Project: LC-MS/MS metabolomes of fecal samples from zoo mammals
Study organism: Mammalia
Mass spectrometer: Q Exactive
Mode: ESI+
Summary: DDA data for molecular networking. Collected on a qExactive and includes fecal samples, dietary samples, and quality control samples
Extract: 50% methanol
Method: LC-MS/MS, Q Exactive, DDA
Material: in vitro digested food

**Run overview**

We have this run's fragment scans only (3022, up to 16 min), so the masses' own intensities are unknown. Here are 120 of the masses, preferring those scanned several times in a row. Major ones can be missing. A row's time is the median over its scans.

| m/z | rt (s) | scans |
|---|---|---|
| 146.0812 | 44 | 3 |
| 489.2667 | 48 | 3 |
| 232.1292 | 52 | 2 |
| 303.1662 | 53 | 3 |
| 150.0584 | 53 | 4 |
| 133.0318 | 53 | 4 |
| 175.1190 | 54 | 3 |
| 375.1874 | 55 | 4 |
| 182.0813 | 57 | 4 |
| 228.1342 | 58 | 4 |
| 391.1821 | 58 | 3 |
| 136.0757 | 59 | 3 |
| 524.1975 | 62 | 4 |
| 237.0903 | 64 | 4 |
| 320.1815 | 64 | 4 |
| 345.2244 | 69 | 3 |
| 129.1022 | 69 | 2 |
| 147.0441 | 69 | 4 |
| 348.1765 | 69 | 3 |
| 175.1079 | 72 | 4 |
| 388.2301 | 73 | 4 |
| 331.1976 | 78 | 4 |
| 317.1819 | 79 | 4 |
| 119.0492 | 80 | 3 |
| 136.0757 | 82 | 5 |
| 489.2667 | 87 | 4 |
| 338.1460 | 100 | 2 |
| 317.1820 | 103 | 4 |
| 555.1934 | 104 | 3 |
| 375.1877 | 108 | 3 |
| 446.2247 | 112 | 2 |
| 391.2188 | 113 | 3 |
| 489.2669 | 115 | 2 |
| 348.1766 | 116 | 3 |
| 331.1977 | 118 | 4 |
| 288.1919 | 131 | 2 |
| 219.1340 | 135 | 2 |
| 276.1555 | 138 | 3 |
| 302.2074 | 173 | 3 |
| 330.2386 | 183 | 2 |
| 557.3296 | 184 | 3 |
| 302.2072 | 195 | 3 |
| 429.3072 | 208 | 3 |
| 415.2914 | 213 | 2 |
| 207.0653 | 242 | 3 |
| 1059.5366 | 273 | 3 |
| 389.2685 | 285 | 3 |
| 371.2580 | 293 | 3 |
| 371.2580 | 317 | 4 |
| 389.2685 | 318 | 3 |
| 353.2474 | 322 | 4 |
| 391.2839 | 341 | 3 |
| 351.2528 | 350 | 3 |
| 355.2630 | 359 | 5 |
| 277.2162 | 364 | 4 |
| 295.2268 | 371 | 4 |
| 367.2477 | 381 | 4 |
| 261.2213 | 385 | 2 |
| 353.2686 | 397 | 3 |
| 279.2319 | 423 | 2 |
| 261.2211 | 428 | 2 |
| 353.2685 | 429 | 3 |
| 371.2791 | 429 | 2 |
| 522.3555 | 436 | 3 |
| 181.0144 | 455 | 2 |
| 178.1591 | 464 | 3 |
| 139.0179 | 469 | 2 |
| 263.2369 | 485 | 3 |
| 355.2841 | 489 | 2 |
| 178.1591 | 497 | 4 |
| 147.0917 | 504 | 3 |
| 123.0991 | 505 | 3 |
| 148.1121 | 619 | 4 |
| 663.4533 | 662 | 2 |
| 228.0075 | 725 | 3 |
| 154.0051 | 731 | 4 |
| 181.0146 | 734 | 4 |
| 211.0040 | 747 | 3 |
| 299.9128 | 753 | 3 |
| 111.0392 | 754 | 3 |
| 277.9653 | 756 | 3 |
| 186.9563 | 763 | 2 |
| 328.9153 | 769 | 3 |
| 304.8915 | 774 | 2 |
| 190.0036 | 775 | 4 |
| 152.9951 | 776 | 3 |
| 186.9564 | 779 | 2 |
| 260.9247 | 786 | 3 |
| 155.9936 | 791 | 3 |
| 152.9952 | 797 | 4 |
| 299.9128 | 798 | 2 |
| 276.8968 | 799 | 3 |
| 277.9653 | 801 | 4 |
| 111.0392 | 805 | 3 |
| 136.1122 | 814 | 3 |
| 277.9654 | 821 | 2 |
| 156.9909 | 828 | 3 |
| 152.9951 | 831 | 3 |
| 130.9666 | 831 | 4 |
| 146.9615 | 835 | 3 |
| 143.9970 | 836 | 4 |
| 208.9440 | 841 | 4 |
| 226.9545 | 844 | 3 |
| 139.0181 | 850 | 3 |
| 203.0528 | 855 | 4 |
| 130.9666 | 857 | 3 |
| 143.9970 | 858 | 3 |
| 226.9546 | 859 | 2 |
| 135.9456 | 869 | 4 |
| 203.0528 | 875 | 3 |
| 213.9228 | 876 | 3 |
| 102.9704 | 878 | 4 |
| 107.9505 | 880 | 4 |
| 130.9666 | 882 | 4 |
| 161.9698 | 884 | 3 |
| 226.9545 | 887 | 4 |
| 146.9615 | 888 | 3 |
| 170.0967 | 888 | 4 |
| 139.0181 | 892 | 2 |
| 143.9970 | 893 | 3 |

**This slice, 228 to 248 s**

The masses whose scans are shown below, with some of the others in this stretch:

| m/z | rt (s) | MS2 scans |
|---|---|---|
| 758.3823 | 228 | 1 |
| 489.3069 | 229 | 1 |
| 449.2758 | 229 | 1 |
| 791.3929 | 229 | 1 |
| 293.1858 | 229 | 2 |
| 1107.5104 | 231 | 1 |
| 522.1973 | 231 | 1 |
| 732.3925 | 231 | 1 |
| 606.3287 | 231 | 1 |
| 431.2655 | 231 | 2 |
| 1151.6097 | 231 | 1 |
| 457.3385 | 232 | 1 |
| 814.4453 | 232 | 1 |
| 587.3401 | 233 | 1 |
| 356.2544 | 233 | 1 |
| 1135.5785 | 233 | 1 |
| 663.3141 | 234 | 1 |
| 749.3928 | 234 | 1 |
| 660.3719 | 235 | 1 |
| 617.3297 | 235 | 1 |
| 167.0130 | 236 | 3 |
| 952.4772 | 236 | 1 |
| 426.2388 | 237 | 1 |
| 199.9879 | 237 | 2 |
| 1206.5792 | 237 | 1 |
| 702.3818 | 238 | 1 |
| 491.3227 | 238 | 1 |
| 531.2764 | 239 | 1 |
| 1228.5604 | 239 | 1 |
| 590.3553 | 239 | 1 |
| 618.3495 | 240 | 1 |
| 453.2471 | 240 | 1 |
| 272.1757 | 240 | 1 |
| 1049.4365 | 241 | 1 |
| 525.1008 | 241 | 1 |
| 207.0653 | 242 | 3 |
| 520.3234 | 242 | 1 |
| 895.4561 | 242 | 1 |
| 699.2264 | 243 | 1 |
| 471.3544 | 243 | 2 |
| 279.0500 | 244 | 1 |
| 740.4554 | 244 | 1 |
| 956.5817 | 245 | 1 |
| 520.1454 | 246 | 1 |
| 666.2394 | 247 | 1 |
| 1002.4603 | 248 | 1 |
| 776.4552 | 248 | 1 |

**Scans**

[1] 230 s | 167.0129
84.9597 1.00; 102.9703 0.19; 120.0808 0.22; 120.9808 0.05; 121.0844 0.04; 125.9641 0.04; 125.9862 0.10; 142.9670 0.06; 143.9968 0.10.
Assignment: Probably not a sample metabolite as such: calcium adduct ion, CaC5H7N2O2+.

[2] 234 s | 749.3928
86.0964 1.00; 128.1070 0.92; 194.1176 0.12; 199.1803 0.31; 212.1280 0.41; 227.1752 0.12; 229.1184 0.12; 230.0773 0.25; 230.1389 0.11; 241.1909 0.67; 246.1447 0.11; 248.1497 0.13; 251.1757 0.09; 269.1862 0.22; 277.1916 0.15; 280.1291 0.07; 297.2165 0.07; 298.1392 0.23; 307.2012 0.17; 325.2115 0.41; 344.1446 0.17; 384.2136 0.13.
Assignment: Small ions: 128.1070 C7H14NO+, 86.0964 C5H12N+. Commonly read as 86.0964 (leucine or isoleucine immonium), though other structures fit. No confident formula. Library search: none.

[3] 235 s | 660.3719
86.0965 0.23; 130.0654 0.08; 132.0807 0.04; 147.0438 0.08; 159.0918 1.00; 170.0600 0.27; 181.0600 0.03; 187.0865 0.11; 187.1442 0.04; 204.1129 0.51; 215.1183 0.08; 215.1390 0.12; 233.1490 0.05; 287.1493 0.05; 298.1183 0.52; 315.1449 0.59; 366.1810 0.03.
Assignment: Ion C32H50N7O8+, likely [M+H]+ of C32H49N7O8; structure open.
Peaks:
315.1449 = C16H19N4O3+
298.1183 = C16H16N3O3+
233.1490 = C10H21N2O4+
215.1390 = C10H19N2O3+
215.1183 = C13H15N2O+
204.1129 = C11H14N3O+
187.1442 = C9H19N2O2+
187.0865 = C11H11N2O+
170.0600 = C11H8NO+
159.0918 = C10H11N2+
147.0438 = C9H7O2+
130.0654 = C9H8N+
86.0965 = C5H12N+

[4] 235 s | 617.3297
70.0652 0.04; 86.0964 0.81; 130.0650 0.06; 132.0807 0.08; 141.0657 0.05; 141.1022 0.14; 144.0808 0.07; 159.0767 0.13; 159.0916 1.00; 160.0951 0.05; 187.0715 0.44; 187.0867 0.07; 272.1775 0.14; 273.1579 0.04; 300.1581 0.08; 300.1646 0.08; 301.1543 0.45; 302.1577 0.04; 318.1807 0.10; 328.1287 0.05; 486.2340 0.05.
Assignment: Tentatively CCC(C)C(NC(=O)C(Cc1c[nH]c2ccccc12)NC(=O)C(CCC(=O)O)NC(=O)C(N)CC(C)C)C(=O)NCC(=O)O or a related isomer (C30H44N6O8, [M+H]+). Likely class: Polypeptides.
Peaks:
486.2340 = C24H32N5O6+
328.1287 = C17H18N3O4+
318.1807 = C17H24N3O3+
301.1543 = C17H21N2O3+
300.1646 = C11H26NO8+
272.1775 = C18H24O2+•
187.0867 = C11H11N2O+
187.0715 = C7H11N2O4+
159.0916 = C10H11N2+
159.0767 = C6H11N2O3+
144.0808 = C10H10N+
141.1022 = C7H13N2O+
141.0657 = C6H9N2O2+
132.0807 = C9H10N+
130.0650 = C9H8N+
86.0964 = C5H12N+

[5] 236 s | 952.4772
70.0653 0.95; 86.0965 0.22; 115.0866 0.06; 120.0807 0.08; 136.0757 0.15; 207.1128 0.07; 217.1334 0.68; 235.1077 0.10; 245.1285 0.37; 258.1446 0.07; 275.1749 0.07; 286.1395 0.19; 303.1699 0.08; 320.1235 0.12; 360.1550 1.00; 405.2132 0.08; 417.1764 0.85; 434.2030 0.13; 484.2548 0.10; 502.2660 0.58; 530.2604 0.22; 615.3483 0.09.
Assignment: Ion C46H66N9O13+, likely [M+H]+ of C46H65N9O13; structure open.
Peaks:
360.1550 = C18H22N3O5+
320.1235 = C15H18N3O5+
303.1699 = C17H23N2O3+
286.1395 = C12H20N3O5+
275.1749 = C16H23N2O2+
258.1446 = C11H20N3O4+
245.1285 = C14H17N2O2+
235.1077 = C12H15N2O3+
217.1334 = C13H17N2O+
207.1128 = C11H15N2O2+
136.0757 = C8H10NO+
120.0807 = C8H10N+
115.0866 = C5H11N2O+
86.0965 = C5H12N+
70.0653 = C4H8N+

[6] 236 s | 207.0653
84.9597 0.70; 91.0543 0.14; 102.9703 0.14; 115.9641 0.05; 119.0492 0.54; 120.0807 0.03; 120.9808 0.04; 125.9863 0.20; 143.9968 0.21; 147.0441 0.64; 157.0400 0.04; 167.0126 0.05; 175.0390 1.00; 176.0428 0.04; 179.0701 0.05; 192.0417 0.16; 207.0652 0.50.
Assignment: Tentatively Sinapic acid, COc1cc(C=CC(=O)O)cc(OC)c1O (C11H12O5, [M+H-H2O]+). Likely class: Cinnamic acids and derivatives.
Chance of each structure for C11H12O5 [M+H-H2O]+:
0.54 Sinapic acid, COc1cc(C=CC(=O)O)cc(OC)c1O
0.46 other
Peaks:
207.0652 = C11H11O4+ (precursor)
192.0417 = C10H8O4+•
179.0701 = C10H11O3+ loss of CO
175.0390 = C10H7O3+ loss of CH4O
147.0441 = C9H7O2+ loss of C2H4O2
119.0492 = C8H7O+ loss of C3H4O3
91.0543 = C7H7+

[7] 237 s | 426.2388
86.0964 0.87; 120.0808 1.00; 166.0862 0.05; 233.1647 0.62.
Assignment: Ion C24H32N3O4+, likely [M+H]+ of C24H31N3O4; structure open. Likely class: Polypeptides.
Chance of each structure for C24H31N3O4 [M+H]+:
0.25 Phe-Leu-Phe, CC(C)CC(NC(=O)C(N)Cc1ccccc1)C(=O)NC(Cc1ccccc1)C(=O)O
0.14 Leu-Phe-Phe, CC(C)CC(N)C(=O)NC(Cc1ccccc1)C(=O)NC(Cc1ccccc1)C(=O)O
0.04 Phe-Phe-Leu, CC(C)CC(NC(=O)C(Cc1ccccc1)NC(=O)C(N)Cc1ccccc1)C(=O)O
0.03 Phe-Ile-Phe, CCC(C)C(NC(=O)C(N)Cc1ccccc1)C(=O)NC(Cc1ccccc1)C(=O)O
0.54 other
Peaks:
233.1647 = C14H21N2O+
166.0862 = C9H12NO2+
120.0808 = C8H10N+
86.0964 = C5H12N+

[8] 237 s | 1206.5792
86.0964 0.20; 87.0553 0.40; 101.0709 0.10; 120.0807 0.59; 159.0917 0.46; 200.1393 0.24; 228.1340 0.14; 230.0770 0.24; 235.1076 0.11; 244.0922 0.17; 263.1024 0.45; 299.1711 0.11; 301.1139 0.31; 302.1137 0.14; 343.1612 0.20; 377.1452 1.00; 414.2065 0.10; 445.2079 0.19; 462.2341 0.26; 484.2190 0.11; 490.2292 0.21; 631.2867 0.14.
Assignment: Tentative composition C56H80N13O17+.
Peaks:
343.1612 = C14H23N4O6+
302.1137 = C15H16N3O4+
299.1711 = C13H23N4O4+
263.1024 = C13H15N2O4+
244.0922 = C9H14N3O5+
235.1076 = C12H15N2O3+
230.0770 = C8H12N3O5+
228.1340 = C10H18N3O3+
200.1393 = C9H18N3O2+
159.0917 = C10H11N2+
120.0807 = C8H10N+
101.0709 = C4H9N2O+
87.0553 = C3H7N2O+
86.0964 = C5H12N+

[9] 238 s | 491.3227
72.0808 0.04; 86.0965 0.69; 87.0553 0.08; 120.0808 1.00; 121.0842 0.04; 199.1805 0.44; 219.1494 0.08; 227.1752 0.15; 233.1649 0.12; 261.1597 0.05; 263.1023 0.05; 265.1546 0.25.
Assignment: Composition C26H43N4O5+; not identified further. Likely class: Polypeptides.
Peaks:
265.1546 = C14H21N2O3+
263.1023 = C13H15N2O4+
261.1597 = C15H21N2O2+
233.1649 = C14H21N2O+
227.1752 = C12H23N2O2+
219.1494 = C13H19N2O+
199.1805 = C11H23N2O+
120.0808 = C8H10N+
87.0553 = C3H7N2O+
86.0965 = C5H12N+

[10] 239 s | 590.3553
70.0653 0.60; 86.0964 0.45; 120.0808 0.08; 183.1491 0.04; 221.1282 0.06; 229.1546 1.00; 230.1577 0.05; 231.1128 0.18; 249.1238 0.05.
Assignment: Composition C30H48N5O7+; not identified further. Likely class: Polypeptides.
Peaks:
249.1238 = C13H17N2O3+
231.1128 = C13H15N2O2+
229.1546 = C11H21N2O3+
221.1282 = C12H17N2O2+
183.1491 = C10H19N2O+
120.0808 = C8H10N+
86.0964 = C5H12N+
70.0653 = C4H8N+

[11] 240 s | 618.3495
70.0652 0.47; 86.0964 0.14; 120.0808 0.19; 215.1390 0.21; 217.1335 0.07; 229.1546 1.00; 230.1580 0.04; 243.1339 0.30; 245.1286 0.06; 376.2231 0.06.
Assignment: Ion C31H48N5O8+, likely [M+H]+ of C31H47N5O8; structure open.
Chance of each structure for C31H47N5O8 [M+H]+:
0.07 CC(C)CC(NC(=O)C1CCCN1C(=O)C(CCC(=O)O)NC(=O)C(CC(C)C)NC(=O)C(N)Cc1ccccc1)C(=O)O (in silico)
0.05 CCC(C)C(NC(=O)C(Cc1ccccc1)NC(=O)C(CC(C)C)NC(=O)C1CCCN1C(=O)C(N)CCC(=O)O)C(=O)O
0.05 CCC(C)C(NC(=O)C(N)CCC(=O)O)C(=O)NC(Cc1ccccc1)C(=O)NC(CC(C)C)C(=O)N1CCCC1C(=O)O (in silico)
0.05 CC(C)CC(NC(=O)C1CCCN1C(=O)C(CC(C)C)NC(=O)C(Cc1ccccc1)NC(=O)C(N)CCC(=O)O)C(=O)O (in silico)
0.78 other
Peaks:
376.2231 = C20H30N3O4+
245.1286 = C14H17N2O2+
243.1339 = C11H19N2O4+
229.1546 = C11H21N2O3+
217.1335 = C13H17N2O+
215.1390 = C10H19N2O3+
120.0808 = C8H10N+
86.0964 = C5H12N+
70.0652 = C4H8N+

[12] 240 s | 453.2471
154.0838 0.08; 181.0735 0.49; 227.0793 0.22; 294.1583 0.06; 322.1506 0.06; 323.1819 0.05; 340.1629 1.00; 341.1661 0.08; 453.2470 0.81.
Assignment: Tentatively CCC(C)C(NC(=O)C(Cc1c[nH]c2ccccc12)NC(=O)C(N)CC(C)C)C(=O)O or a related isomer (C23H34N4O4, [M+Na]+).
Peaks:
453.2470 = C23H34N4NaO4+ (precursor)
340.1629 = C17H23N3NaO3+
294.1583 = C16H21N3NaO+
227.0793 = C11H12N2NaO2+
181.0735 = C10H10N2Na+
154.0838 = C6H13NNaO2+

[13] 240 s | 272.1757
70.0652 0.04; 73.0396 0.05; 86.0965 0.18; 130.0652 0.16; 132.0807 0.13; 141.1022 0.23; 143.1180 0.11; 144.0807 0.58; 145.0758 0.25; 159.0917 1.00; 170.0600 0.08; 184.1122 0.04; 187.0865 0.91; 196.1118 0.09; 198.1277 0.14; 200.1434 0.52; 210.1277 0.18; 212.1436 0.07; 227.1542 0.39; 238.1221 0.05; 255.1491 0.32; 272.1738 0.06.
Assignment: Composition C16H22N3O+; not identified further. May be an in-source fragment.
Peaks:
272.1738 = C16H22N3O+ (precursor)
255.1491 = C16H19N2O+ loss of NH3
227.1542 = C15H19N2+ loss of CH3NO
212.1436 = C15H18N+ loss of CH4N2O
210.1277 = C15H16N+ loss of CH6N2O
200.1434 = C14H18N+ loss of C2H4N2O
198.1277 = C14H16N+ loss of C2H6N2O
196.1118 = C14H14N+ loss of C2H8N2O
187.0865 = C11H11N2O+ loss of C5H11N
184.1122 = C13H14N+ loss of C3H8N2O
170.0600 = C11H8NO+
159.0917 = C10H11N2+
145.0758 = C9H9N2+
144.0807 = C10H10N+
143.1180 = C7H15N2O+
141.1022 = C7H13N2O+
132.0807 = C9H10N+
130.0652 = C9H8N+
86.0965 = C5H12N+
73.0396 = C2H5N2O+

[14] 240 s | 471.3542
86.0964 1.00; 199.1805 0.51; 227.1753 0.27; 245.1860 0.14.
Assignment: Composition C24H47N4O5+; not identified further.
Peaks:
245.1860 = C12H25N2O3+
227.1753 = C12H23N2O2+
199.1805 = C11H23N2O+
86.0964 = C5H12N+

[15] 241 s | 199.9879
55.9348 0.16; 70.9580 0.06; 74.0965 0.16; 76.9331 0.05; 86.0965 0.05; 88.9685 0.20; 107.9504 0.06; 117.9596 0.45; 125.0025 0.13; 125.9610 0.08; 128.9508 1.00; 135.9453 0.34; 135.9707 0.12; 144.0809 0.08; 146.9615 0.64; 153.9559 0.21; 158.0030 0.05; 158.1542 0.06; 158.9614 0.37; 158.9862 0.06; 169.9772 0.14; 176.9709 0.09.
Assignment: Likely inorganic or metal-containing ion.

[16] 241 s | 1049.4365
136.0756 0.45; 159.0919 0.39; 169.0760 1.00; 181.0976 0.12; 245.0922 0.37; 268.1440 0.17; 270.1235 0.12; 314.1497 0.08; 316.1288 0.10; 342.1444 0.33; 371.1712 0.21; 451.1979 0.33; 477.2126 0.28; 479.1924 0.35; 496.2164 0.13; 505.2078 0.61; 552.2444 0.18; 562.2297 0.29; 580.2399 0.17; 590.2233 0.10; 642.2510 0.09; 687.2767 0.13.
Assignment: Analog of Legumenin (CC(C)C1NC(=O)C2NC(=O)C(Cc3ccc(O)cc3)NC(=O)C3CCCN3C(=O)C3CC(Oc4ccc(cc4)CC(NC1=O)C(=O)NC(C(C)O)C(=O)NC(C(=O)O)Cc1cn2c2ccccc12)C(=O)N3); mass difference +57.0215, +C2H3NO. That gives C52H60N10O14 ([M+H]+). Treat the relationship as a lead only.
Peaks:
342.1444 = C18H20N3O4+
316.1288 = C16H18N3O4+
314.1497 = C17H20N3O3+
270.1235 = C15H16N3O2+
245.0922 = C13H13N2O3+
181.0976 = C9H13N2O2+
169.0760 = C11H9N2+
159.0919 = C10H11N2+
136.0756 = C8H10NO+

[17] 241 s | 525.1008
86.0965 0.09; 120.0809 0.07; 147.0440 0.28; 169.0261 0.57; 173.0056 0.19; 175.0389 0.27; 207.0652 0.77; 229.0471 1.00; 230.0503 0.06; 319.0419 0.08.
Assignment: Ion C24H22NaO12+, likely [M+Na]+ of C24H22O12; structure open. Likely class: Cinnamic acids and derivatives.
Chance of each structure for C24H22O12 [M+Na]+:
0.17 COc1cc(C=CC(=O)OC(C(=O)O)C(OC(=O)C=Cc2ccc(O)cc2)C(=O)O)cc(OC)c1O (in silico)
0.83 other
Peaks:
319.0419 = C13H12NaO8+
229.0471 = C11H10NaO4+
207.0652 = C11H11O4+
175.0389 = C10H7O3+
173.0056 = C4H6NaO6+
169.0261 = C9H6NaO2+
147.0440 = C9H7O2+

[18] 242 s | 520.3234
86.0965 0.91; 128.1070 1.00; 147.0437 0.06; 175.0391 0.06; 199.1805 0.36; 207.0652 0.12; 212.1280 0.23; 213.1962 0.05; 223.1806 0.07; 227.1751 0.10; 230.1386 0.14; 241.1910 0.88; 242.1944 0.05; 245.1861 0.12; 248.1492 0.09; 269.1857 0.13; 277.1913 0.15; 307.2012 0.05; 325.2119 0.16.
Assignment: Small ions: 128.1070 C7H14NO+, 86.0965 C5H12N+. Commonly read as 86.0965 (leucine or isoleucine immonium), though other structures fit. No confident formula. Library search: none.

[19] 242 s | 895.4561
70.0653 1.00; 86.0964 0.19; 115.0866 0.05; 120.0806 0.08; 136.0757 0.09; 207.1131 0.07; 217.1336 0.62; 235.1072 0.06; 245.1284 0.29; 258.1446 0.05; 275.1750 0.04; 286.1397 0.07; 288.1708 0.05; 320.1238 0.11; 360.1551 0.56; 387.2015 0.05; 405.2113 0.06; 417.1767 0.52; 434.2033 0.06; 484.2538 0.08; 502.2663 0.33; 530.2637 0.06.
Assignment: Tentative composition C44H63N8O12+.
Peaks:
484.2538 = C24H38NO9+
405.2113 = C19H33O9+
360.1551 = C18H22N3O5+
320.1238 = C15H18N3O5+
288.1708 = C16H22N3O2+
286.1397 = C12H20N3O5+
275.1750 = C16H23N2O2+
258.1446 = C11H20N3O4+
245.1284 = C14H17N2O2+
235.1072 = C12H15N2O3+
217.1336 = C13H17N2O+
207.1131 = C11H15N2O2+
136.0757 = C8H10NO+
120.0806 = C8H10N+
115.0866 = C5H11N2O+
86.0964 = C5H12N+
70.0653 = C4H8N+

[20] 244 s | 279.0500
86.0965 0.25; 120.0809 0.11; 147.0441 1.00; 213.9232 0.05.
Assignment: No confident formula. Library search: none.

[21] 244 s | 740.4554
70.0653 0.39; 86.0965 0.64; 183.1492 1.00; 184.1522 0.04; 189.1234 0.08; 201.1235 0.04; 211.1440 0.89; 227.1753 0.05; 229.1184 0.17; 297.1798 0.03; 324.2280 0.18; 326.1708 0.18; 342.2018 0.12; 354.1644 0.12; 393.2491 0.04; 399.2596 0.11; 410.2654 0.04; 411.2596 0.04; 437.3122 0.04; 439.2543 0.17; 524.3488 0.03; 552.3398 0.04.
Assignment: Ion C35H62N7O10+, likely [M+H]+ of C35H61N7O10; structure open.
Chance of each structure for C35H61N7O10 [M+H]+:
0.32 CCC(C)C(NC(=O)C1CCCN1C(=O)C(N)C(C)C)C(=O)NC(C(=O)N1CCCC1C(=O)NC(C(=O)NC(CC(C)C)C(=O)O)C(C)O)C(C)O
0.09 CCC(C)C(NC(=O)C1CCCN1C(=O)C(NC(=O)C1CCCN1C(=O)C(NC(=O)C(N)CO)C(C)CC)C(C)O)C(=O)NC(CC(C)C)C(=O)O
0.03 CCC(C)C1NC(=O)C(CC(C)C)NC(=O)CNC(=O)COC(=O)C(C)NC(=O)C(CC(C)C)NC(=O)C(C(C)C)OC(=O)C(CCCN)NC1=O (in silico)
0.56 other
Peaks:
410.2654 = C21H36N3O5+
342.2018 = C16H28N3O5+
326.1708 = C15H24N3O5+
324.2280 = C17H30N3O3+
229.1184 = C10H17N2O4+
227.1753 = C12H23N2O2+
211.1440 = C11H19N2O2+
189.1234 = C8H17N2O3+
183.1492 = C10H19N2O+
86.0965 = C5H12N+
70.0653 = C4H8N+

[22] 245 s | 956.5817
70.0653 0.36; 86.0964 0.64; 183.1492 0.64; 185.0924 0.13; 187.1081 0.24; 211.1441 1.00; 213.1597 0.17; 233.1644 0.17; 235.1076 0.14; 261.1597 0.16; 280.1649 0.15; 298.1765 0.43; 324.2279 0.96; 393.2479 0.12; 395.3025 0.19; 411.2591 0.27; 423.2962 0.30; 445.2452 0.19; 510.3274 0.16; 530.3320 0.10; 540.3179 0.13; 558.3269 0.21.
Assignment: Small ions: 86.0964 C5H12N+, 70.0653 C4H8N+. Commonly read as 86.0964 (leucine or isoleucine immonium), 70.0653 (proline immonium), though other structures fit. No confident formula. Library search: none.

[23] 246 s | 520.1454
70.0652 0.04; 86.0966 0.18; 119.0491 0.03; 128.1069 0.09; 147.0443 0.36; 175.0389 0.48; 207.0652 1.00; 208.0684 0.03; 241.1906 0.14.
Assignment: Elutes with scan 17, and the two masses fit one molecule, C24H22O12, as [M+Na]+ there and [M+NH4]+ here. So this ion is probably C24H26NO12+.
Peaks:
207.0652 = C11H11O4+
175.0389 = C10H7O3+
147.0443 = C9H7O2+
128.1069 = C7H14NO+
86.0966 = C5H12N+

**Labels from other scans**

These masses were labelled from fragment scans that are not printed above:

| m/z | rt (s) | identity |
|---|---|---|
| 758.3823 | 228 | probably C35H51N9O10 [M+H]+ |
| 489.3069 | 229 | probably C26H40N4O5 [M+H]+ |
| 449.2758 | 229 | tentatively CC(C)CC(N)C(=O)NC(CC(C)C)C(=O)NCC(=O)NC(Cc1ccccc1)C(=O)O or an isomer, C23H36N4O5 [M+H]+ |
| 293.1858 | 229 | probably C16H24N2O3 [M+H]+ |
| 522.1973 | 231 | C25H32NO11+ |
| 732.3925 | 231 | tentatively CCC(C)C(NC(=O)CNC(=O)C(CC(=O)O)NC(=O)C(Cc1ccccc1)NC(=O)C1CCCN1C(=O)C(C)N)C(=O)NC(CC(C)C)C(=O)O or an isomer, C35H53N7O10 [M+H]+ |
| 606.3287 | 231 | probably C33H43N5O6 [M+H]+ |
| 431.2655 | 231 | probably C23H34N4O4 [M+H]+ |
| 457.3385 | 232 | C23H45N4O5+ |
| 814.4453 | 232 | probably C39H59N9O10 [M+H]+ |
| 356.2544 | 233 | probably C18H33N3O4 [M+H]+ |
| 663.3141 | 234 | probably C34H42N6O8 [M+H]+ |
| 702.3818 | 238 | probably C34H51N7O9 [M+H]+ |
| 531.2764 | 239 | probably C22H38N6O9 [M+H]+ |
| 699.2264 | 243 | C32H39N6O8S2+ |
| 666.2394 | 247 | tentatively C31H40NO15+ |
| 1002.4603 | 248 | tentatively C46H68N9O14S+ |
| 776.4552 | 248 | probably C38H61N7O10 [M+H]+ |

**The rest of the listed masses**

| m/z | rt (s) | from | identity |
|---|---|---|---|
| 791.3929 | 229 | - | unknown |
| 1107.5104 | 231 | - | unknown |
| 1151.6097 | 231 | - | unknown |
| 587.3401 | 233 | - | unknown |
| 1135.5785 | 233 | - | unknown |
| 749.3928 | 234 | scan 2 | unknown |
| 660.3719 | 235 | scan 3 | probably C32H49N7O8 [M+H]+ |
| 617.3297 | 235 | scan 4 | tentatively CCC(C)C(NC(=O)C(Cc1c[nH]c2ccccc12)NC(=O)C(CCC(=O)O)NC(=O)C(N)CC(C)C)C(=O)NCC(=O)O or an isomer, C30H44N6O8 [M+H]+ |
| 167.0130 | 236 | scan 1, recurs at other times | probably a calcium adduct ion (perhaps background, or a peak's tail) |
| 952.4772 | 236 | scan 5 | probably C46H65N9O13 [M+H]+ |
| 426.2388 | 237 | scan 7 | probably C24H31N3O4 [M+H]+ |
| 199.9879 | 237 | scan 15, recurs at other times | probably an inorganic or metal-containing ion (perhaps background, or a peak's tail) |
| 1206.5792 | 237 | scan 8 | tentatively C56H80N13O17+ |
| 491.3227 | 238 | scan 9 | C26H43N4O5+ |
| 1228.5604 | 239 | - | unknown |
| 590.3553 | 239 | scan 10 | C30H48N5O7+ |
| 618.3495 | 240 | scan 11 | probably C31H47N5O8 [M+H]+ |
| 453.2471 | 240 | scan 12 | tentatively CCC(C)C(NC(=O)C(Cc1c[nH]c2ccccc12)NC(=O)C(N)CC(C)C)C(=O)O or an isomer, C23H34N4O4 [M+Na]+ |
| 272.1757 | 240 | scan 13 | C16H22N3O+ |
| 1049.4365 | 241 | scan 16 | probably C52H60N10O14 [M+H]+ |
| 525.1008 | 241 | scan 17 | probably C24H22O12 [M+Na]+ |
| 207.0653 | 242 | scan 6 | tentatively Sinapic acid, C11H12O5 [M+H-H2O]+ |
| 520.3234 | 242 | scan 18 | unknown |
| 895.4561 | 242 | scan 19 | tentatively C44H63N8O12+ |
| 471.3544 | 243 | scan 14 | C24H47N4O5+ |
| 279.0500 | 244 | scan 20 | unknown |
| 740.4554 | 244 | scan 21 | probably C35H61N7O10 [M+H]+ |
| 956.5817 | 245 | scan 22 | unknown |
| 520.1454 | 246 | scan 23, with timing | probably [M+NH4]+ of the molecule that gives 525.1008 (C24H22O12) |

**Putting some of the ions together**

- At 241 s, 2 masses probably come from one molecule, C24H22O12: 525.1008 [M+Na]+ and 520.1454 [M+NH4]+.